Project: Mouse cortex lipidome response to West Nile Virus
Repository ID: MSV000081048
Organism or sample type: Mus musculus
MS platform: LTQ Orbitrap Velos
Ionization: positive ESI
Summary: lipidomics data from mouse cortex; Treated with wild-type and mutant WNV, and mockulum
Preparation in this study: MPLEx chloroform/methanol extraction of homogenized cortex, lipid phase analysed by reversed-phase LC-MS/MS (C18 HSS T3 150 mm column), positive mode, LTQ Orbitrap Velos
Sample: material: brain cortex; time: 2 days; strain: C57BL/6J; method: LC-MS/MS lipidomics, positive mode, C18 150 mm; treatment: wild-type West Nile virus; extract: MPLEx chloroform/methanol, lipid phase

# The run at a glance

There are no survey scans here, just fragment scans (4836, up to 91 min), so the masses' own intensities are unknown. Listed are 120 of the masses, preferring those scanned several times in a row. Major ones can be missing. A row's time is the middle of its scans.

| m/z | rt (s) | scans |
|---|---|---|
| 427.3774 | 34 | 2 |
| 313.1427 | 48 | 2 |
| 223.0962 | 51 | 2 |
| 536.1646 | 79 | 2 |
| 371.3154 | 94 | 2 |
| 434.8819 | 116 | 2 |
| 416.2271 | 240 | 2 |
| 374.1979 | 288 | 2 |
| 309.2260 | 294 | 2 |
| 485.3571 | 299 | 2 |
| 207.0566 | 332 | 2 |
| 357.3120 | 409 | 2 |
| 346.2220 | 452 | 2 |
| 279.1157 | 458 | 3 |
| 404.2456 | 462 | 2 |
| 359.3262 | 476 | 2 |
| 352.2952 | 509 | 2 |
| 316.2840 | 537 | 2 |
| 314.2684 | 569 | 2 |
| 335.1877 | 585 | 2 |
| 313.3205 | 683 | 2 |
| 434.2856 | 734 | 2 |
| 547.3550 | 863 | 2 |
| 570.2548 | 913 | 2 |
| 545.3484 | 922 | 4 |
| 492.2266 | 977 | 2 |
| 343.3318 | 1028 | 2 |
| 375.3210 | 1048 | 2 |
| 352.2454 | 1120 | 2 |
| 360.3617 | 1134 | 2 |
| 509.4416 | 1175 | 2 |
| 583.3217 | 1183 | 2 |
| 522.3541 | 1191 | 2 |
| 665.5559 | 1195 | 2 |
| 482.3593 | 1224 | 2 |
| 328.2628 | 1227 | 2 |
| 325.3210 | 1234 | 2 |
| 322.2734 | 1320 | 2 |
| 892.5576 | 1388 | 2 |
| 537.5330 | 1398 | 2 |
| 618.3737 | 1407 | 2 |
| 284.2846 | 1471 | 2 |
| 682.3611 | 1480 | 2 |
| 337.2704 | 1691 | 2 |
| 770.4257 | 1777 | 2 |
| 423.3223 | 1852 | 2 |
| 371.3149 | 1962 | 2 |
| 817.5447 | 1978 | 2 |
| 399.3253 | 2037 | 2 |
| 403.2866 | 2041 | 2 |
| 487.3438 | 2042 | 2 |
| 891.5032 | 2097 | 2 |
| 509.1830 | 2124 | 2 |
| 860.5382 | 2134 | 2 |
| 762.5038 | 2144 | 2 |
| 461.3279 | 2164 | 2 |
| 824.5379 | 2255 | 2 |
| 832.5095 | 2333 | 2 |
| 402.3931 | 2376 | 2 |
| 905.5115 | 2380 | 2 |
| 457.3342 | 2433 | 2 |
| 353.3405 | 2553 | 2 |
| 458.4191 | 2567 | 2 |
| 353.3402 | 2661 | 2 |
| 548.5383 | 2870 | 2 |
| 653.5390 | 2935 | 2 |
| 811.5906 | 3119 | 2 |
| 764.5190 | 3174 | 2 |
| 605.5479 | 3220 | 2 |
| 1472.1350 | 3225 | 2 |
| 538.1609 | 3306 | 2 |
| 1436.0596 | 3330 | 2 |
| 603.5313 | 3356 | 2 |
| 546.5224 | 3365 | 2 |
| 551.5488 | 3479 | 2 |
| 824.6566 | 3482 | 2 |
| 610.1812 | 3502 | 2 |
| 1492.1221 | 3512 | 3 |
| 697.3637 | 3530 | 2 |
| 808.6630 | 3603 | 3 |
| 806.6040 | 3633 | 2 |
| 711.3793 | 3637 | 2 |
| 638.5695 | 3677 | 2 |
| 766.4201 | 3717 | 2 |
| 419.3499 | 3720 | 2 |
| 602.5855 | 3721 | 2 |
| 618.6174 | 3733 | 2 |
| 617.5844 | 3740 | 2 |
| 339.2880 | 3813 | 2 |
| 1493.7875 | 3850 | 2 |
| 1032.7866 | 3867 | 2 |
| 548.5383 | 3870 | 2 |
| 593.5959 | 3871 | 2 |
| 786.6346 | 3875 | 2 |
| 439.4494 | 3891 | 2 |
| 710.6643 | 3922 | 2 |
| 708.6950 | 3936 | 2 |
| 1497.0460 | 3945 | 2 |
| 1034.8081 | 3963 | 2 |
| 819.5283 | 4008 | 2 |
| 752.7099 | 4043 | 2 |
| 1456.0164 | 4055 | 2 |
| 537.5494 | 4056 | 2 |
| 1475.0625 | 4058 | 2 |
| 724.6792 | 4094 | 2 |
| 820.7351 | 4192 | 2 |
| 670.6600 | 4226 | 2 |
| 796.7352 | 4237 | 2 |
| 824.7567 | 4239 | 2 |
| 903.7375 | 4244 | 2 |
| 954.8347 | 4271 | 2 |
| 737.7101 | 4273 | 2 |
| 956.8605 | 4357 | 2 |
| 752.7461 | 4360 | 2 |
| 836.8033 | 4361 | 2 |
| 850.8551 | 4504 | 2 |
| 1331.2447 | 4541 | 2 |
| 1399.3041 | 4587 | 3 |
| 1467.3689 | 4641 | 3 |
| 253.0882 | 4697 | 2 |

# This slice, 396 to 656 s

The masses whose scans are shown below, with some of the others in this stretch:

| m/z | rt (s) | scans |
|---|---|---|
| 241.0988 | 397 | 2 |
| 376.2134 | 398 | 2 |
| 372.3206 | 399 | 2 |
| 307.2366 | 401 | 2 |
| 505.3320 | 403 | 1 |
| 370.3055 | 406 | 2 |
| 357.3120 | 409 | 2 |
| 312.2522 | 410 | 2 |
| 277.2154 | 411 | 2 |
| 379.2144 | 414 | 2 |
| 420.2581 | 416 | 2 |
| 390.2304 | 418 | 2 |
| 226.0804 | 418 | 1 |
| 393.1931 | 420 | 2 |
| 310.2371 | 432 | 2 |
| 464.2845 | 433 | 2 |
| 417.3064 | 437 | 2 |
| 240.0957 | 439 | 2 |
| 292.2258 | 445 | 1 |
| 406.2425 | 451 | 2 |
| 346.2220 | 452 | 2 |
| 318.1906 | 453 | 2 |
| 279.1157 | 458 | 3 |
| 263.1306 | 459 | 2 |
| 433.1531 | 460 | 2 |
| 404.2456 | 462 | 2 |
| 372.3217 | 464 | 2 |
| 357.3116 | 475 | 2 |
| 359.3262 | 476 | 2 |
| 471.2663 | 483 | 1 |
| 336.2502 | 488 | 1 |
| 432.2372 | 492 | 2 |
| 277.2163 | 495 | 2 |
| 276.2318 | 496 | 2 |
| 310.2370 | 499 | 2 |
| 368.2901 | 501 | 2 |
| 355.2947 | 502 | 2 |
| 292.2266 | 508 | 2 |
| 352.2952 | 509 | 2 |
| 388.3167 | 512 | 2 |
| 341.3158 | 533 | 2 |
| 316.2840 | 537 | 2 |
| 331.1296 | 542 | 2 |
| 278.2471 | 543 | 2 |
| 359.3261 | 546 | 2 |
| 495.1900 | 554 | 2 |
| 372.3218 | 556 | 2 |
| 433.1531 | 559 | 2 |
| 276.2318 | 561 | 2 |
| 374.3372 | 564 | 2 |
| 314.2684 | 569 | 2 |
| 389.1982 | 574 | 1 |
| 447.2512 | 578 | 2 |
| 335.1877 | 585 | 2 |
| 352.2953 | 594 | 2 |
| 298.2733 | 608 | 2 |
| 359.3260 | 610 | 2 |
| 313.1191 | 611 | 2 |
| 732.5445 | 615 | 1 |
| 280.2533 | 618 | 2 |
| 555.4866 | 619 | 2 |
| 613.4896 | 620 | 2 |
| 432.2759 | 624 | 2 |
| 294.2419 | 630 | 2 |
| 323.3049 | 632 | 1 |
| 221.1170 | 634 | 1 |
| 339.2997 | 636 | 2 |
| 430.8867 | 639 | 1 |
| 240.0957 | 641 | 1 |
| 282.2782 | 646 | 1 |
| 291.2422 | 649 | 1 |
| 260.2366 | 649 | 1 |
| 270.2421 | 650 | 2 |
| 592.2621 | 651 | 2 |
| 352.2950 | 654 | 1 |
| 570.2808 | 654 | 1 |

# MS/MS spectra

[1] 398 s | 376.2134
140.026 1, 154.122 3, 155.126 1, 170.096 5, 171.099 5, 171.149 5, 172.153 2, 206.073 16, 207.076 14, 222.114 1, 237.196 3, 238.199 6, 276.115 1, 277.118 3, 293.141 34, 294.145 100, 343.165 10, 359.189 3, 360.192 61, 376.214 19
Best ion formula, uncertain: C21H31ClN3O+. This scan alone may not settle the call. Much of the strong signal is not assigned to this ion.

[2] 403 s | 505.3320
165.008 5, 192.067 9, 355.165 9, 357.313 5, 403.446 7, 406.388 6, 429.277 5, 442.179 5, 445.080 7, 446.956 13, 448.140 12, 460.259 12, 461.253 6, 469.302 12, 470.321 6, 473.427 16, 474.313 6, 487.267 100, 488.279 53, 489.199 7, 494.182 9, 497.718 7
Best ion formula, uncertain: C24H50NaO9+. This ion alone may not settle the call.

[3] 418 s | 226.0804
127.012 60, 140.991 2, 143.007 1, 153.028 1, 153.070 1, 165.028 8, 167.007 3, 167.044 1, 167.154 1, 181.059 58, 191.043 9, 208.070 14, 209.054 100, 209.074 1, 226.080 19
Neutral losses: NH3 to 209.054, H2O to 208.070, CH3NO to 181.059. Formula: undetermined. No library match.

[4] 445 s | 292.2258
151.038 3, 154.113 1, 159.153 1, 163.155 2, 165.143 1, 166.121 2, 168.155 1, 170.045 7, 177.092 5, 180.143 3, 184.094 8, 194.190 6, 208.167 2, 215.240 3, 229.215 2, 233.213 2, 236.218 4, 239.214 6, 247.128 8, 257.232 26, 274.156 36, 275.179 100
Best ion formula, uncertain: C18H30NO2+. Much of the strong signal is not assigned to this ion.

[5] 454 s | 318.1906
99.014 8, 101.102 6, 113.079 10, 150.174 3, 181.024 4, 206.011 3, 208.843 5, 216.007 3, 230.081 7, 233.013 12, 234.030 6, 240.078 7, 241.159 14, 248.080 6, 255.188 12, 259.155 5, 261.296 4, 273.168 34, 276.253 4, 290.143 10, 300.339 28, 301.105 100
Best ion formula, uncertain: C15H28NO6+. This scan alone may not settle the call. Much of the strong signal is not assigned to this ion.

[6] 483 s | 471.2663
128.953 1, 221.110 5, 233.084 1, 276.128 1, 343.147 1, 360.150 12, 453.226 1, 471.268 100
Ranked ion formulas (unconfirmed): C27H39N2O3S+ 0.52. If right, neutral C27H38N2O3S, [M+H]+. If C27H39N2O3S+: peaks explained: 343.147 C19H23N2O2S+, 221.110 C12H17N2S+. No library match.

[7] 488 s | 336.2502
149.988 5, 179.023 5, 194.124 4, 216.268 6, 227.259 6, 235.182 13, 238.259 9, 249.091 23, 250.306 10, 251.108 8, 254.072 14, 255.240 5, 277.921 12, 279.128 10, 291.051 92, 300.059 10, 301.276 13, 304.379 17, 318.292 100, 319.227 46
The ion is C18H35NNaO3+. This ion alone may not settle the call.

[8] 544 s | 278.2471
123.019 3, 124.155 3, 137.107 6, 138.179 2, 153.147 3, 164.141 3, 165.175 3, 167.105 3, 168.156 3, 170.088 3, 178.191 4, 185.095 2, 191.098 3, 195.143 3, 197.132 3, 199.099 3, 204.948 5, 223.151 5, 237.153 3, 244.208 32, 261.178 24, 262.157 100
The ion is C18H32NO+. This scan alone may not settle the call. Much of the strong signal is not assigned to this ion.

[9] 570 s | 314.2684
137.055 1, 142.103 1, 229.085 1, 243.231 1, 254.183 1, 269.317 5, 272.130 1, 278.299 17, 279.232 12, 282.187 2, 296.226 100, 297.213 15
Best ion formula, uncertain: C18H36NO3+. Much of the strong signal is not assigned to this ion.

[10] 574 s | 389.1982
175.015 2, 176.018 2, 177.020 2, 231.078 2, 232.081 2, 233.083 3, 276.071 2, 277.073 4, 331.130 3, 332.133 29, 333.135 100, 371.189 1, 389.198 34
Neutral losses: C4H8 to 333.135. Ranked ion formulas (unconfirmed): C22H30ClN2O2+ 0.10. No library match.

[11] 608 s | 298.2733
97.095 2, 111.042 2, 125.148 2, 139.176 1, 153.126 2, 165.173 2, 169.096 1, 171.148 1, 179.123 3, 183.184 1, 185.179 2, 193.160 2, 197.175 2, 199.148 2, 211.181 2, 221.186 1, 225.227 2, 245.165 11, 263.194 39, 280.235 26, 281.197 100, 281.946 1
The ion is C18H36NO2+. This scan alone may not settle the call. Much of the strong signal is not assigned to this ion.

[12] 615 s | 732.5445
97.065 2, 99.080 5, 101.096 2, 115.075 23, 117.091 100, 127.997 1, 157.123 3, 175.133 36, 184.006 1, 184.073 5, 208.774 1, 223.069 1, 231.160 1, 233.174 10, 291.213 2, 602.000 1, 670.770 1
[M+NH4]+ of C36H74O13, probably PPG (12), CC(O)COC(C)COC(C)COC(C)COC(C)COC(C)COC(C)COC(C)COC(C)COC(C)COC(C)COC(C)CO. Estimated probability 0.89.
Candidates for C36H74O13 [M+NH4]+, with the chance of each:
PPG (12), CC(O)COC(C)COC(C)COC(C)COC(C)COC(C)COC(C)COC(C)COC(C)COC(C)COC(C)COC(C)CO: 0.89
other: 0.11
Assigned peaks:
99.080 = C6H11O+
115.075 = C6H11O2+
117.091 = C6H13O2+
175.133 = C9H19O3+
233.174 = C12H25O4+

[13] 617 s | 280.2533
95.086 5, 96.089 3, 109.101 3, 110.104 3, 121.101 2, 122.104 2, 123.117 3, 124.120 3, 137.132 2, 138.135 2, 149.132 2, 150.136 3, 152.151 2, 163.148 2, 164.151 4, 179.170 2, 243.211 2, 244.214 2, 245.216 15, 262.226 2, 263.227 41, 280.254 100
Best ion formula, uncertain: C18H32NO+. The selected precursor is its M+2 isotope peak.

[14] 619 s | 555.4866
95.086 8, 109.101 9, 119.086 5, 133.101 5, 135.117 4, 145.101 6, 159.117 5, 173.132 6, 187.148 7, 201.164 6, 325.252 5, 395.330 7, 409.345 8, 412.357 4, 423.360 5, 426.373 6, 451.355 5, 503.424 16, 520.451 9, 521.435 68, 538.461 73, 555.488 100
Best ion formula, uncertain: C36H63N2O2+. This scan alone may not settle the call. Estimated probability 0.81.
Assigned peaks:
95.086 = C7H11+
109.101 = C8H13+
119.086 = C9H11+
133.101 = C10H13+
135.117 = C10H15+
145.101 = C11H13+
159.117 = C12H15+
173.132 = C13H17+
187.148 = C14H19+
201.164 = C15H21+
325.252 = C23H33O+
395.330 = C28H43O+
409.345 = C29H45O+
412.357 = C28H46NO+
423.360 = C30H47O+
426.373 = C29H48NO+
520.451 = C36H58NO+
538.461 = C36H60NO2+
555.488 = precursor

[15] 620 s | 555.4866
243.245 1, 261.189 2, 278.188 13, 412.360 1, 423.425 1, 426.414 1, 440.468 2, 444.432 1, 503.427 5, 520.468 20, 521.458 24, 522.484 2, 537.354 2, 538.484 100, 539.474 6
[M+H]+ of C36H62N2O2; a weak lead is N-[2-(5-hydroxy-1H-indol-3-yl)ethyl]hexacosanamide, CCCCCCCCCCCCCCCCCCCCCCCCCC(=O)NCCc1c[nH]c2ccc(O)cc12 or something close to it. This scan alone may not settle the call. Estimated probability 0.50.
Candidates for C36H62N2O2 [M+H]+, with the chance of each:
N-[2-(5-hydroxy-1H-indol-3-yl)ethyl]hexacosanamide, CCCCCCCCCCCCCCCCCCCCCCCCCC(=O)NCCc1c[nH]c2ccc(O)cc12: 0.31
other: 0.69
Assigned peaks:
521.458 = C36H59NO+•
538.484 = C36H62N2O+•

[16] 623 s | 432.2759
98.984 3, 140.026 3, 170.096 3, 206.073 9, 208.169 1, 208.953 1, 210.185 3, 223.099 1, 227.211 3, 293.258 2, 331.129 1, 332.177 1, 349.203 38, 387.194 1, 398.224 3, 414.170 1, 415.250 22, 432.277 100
Neutral losses: NH3 to 415.250. Ranked ion formulas (unconfirmed): C25H39ClN3O+ 0.53. If right, neutral C25H38ClN3O, [M+H]+. If C25H39ClN3O+: peaks explained: 415.250 C25H36ClN2O+, 349.203 C20H30ClN2O+, 293.258 C18H33N2O+, 227.211 C13H27N2O+, 210.185 C13H24NO+, 206.073 C12H13ClN+, 170.096 C12H12N+, 140.026 C7H7ClN+. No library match.

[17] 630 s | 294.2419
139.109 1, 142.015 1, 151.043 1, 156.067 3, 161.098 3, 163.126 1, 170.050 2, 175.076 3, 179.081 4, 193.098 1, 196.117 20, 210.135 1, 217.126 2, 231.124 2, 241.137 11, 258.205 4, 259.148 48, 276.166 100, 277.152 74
The ion is C18H32NO2+. This scan alone may not settle the call. Much of the strong signal is not assigned to this ion.

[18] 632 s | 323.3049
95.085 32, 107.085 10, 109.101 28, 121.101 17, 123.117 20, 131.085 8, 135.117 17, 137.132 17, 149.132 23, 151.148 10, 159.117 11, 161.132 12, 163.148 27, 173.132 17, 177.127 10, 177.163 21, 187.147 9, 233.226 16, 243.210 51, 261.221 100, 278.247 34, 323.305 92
Best ion formula, uncertain: C20H39N2O+. This ion alone may not settle the call. Estimated probability 0.68.
Assigned peaks:
95.085 = C7H11+
107.085 = C8H11+
109.101 = C8H13+
121.101 = C9H13+
123.117 = C9H15+
131.085 = C10H11+
135.117 = C10H15+
137.132 = C10H17+
149.132 = C11H17+
151.148 = C11H19+
159.117 = C12H15+
161.132 = C12H17+
163.148 = C12H19+
173.132 = C13H17+
177.127 = C12H17O+
177.163 = C13H21+
233.226 = C17H29+
278.247 = C18H32NO+
323.305 = precursor

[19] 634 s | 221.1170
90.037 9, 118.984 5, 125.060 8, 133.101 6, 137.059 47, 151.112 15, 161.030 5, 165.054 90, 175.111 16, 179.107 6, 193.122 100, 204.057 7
Neutral losses: CO to 193.122, CH2O2 to 175.111, C4H8 to 165.054. Ranked ion formulas (unconfirmed): C13H17O3+ 0.88. If C13H17O3+: fragments: 193.122 C12H17O2+, 179.107 C11H15O2+, 175.111 C12H15O+, 165.054 C9H9O3+, 151.112 C10H15O+, 137.059 C8H9O2+, 133.101 C10H13+, 125.060 C7H9O2+. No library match.

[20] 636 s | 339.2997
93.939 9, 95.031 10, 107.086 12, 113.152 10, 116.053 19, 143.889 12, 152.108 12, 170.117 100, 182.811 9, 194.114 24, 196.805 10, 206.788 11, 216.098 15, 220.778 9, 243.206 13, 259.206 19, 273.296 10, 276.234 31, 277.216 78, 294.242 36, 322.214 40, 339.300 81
Best ion formula, uncertain: C20H39N2O2+.

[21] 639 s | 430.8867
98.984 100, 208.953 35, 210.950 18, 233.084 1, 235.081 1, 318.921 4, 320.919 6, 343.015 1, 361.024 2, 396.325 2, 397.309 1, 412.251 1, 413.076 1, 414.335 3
Likely inorganic or metal-containing ion. Estimated probability 0.80.

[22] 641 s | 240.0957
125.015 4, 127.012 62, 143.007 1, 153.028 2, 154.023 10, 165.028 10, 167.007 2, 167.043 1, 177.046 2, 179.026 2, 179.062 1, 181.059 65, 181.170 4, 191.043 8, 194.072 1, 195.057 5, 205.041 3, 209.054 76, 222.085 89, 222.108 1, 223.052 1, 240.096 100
Best ion formula, uncertain: C13H17ClNO+. The selected precursor is its M+2 isotope peak.

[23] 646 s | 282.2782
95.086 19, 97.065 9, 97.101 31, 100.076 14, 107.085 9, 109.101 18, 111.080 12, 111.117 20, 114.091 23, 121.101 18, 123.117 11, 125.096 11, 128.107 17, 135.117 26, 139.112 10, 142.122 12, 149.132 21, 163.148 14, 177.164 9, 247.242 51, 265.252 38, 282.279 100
Tentatively the lipid FA 18:1 amide (C18H35NO, [M+H]+). Estimated probability 0.53.
Assigned peaks:
95.086 = C7H11+
97.065 = C6H9O+
97.101 = C7H13+
100.076 = C5H10NO+
107.085 = C8H11+
109.101 = C8H13+
111.080 = C7H11O+
111.117 = C8H15+
114.091 = C6H12NO+
121.101 = C9H13+
123.117 = C9H15+
125.096 = C8H13O+
128.107 = C7H14NO+
135.117 = C10H15+
139.112 = C9H15O+
142.122 = C8H16NO+
149.132 = C11H17+
247.242 = C18H31+
265.252 = C18H33O+
282.279 = precursor

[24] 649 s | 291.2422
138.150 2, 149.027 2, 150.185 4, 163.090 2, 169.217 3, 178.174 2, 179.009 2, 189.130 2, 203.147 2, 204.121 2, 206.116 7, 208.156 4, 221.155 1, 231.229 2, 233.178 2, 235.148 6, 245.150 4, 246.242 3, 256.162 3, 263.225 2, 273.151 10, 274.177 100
Best ion formula, uncertain: C18H31N2O+. This scan alone may not settle the call. Much of the strong signal is not assigned to this ion.

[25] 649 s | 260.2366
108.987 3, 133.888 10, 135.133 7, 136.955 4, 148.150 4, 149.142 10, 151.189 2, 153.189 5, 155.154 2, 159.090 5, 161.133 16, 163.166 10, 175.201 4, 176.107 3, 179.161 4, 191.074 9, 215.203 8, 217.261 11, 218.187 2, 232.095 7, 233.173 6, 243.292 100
The ion is C18H30N+. This scan alone may not settle the call. Much of the strong signal is not assigned to this ion.

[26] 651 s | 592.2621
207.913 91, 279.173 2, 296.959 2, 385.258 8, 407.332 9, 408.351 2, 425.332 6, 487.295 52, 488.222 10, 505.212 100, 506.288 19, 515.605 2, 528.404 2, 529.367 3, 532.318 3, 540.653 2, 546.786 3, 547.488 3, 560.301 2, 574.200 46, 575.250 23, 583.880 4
The ion is C28H44NNaO9P+. This scan alone may not settle the call.

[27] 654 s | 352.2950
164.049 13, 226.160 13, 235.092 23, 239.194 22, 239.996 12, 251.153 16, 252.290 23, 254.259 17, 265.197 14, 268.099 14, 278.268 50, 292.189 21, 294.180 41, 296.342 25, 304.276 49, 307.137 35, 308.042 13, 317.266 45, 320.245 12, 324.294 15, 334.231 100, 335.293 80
Best ion formula, uncertain: C20H38N3O2+. This scan alone may not settle the call. Much of the strong signal is not assigned to this ion.

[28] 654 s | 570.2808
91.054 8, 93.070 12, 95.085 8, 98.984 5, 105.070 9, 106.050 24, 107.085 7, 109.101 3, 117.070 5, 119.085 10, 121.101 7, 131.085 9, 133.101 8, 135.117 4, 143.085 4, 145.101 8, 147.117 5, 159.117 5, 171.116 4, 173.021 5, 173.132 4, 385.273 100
C28H44NO9P, seen as [M+H]+: LPS 22:6.
Assigned peaks:
91.054 = C7H7+
93.070 = C7H9+
95.085 = C7H11+
98.984 = H4O4P+
105.070 = C8H9+
106.050 = C3H8NO3+
107.085 = C8H11+
109.101 = C8H13+
117.070 = C9H9+
119.085 = C9H11+
121.101 = C9H13+
131.085 = C10H11+
133.101 = C10H13+
135.117 = C10H15+
143.085 = C11H11+
145.101 = C11H13+
147.117 = C11H15+
159.117 = C12H15+
171.116 = C13H15+
173.021 = C3H10O6P+
173.132 = C13H17+
385.273 = C25H37O3+

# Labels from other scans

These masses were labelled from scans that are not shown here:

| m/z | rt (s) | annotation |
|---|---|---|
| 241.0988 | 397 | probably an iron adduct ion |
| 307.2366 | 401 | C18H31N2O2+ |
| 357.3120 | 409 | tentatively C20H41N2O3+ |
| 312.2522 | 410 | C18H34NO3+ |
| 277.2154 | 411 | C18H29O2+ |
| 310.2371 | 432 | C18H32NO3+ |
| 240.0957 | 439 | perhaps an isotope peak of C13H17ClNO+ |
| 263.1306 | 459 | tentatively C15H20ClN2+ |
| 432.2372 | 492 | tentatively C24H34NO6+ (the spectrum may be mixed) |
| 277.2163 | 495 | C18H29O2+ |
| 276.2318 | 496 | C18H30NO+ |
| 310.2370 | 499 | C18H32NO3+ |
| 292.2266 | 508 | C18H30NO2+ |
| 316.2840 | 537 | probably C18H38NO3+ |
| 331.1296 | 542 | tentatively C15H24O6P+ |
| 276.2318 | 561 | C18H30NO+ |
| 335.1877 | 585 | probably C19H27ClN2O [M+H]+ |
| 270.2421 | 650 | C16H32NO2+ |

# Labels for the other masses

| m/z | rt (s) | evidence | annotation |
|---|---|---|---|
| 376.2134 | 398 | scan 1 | tentatively C21H31ClN3O+ (the spectrum may be mixed) |
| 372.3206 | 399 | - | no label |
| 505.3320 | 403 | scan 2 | tentatively C24H50NaO9+ |
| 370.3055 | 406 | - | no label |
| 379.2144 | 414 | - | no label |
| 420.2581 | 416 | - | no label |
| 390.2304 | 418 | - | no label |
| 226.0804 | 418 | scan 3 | no label |
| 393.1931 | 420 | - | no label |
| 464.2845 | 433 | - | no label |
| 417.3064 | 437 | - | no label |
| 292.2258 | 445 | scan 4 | tentatively C18H30NO2+ (the spectrum may be mixed) |
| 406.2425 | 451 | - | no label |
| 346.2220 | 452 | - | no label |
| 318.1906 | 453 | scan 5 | tentatively C15H28NO6+ (the spectrum may be mixed) |
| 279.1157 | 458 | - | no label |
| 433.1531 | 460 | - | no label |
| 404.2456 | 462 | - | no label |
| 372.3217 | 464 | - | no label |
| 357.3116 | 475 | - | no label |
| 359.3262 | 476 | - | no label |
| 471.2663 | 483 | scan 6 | no label |
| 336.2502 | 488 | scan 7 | probably C18H35NNaO3+ |
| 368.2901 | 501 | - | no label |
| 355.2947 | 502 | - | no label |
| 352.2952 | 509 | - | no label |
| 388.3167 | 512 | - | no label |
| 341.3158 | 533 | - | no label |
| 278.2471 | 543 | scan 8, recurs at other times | probably C18H32NO+ (the spectrum may be mixed) (perhaps background, or a peak's tail) |
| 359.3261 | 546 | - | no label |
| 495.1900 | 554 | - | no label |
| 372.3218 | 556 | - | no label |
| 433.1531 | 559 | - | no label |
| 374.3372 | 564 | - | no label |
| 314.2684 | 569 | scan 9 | tentatively C18H36NO3+ (the spectrum may be mixed) |
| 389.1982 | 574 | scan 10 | no label |
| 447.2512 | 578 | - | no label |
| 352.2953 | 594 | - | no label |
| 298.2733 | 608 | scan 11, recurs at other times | probably C18H36NO2+ (the spectrum may be mixed) (perhaps background, or a peak's tail) |
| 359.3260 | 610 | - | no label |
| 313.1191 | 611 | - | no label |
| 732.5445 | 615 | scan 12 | likely PPG (12), C36H74O13 [M+NH4]+, usually a lab contaminant |
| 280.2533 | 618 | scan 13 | perhaps an isotope peak of C18H32NO+ |
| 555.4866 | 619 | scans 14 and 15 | tentatively N-[2-(5-hydroxy-1H-indol-3-yl)ethyl]hexacosanamide or an isomer, C36H62N2O2 [M+H]+ |
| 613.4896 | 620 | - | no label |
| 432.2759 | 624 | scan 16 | no label |
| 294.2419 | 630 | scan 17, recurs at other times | probably C18H32NO2+ (the spectrum may be mixed) (perhaps background, or a peak's tail) |
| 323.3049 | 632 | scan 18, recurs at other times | tentatively C20H39N2O+ (perhaps background, or a peak's tail) |
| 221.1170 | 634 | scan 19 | no label |
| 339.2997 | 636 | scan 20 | tentatively C20H39N2O2+ |
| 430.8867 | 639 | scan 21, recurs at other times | probably an inorganic or metal-containing ion (perhaps background, or a peak's tail) |
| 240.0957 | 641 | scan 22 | perhaps an isotope peak of C13H17ClNO+ |
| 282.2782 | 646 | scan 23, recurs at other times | tentatively FA 18:1 amide, C18H35NO [M+H]+, usually a lab contaminant (perhaps background, or a peak's tail) |
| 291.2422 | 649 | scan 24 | tentatively C18H31N2O+ (the spectrum may be mixed) |
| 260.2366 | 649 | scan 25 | probably C18H30N+ (the spectrum may be mixed) |
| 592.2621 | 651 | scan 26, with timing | probably [M+Na]+ of the molecule that gives 570.2808 (putatively LPS 22:6) |
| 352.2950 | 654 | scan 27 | tentatively C20H38N3O2+ (the spectrum may be mixed) |
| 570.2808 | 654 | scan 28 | putatively LPS 22:6, C28H44NO9P [M+H]+ |

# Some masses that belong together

- At 654 s, 2 masses probably come from one molecule, putatively LPS 22:6 (C28H44NO9P): 570.2808 [M+H]+ and 592.2621 [M+Na]+.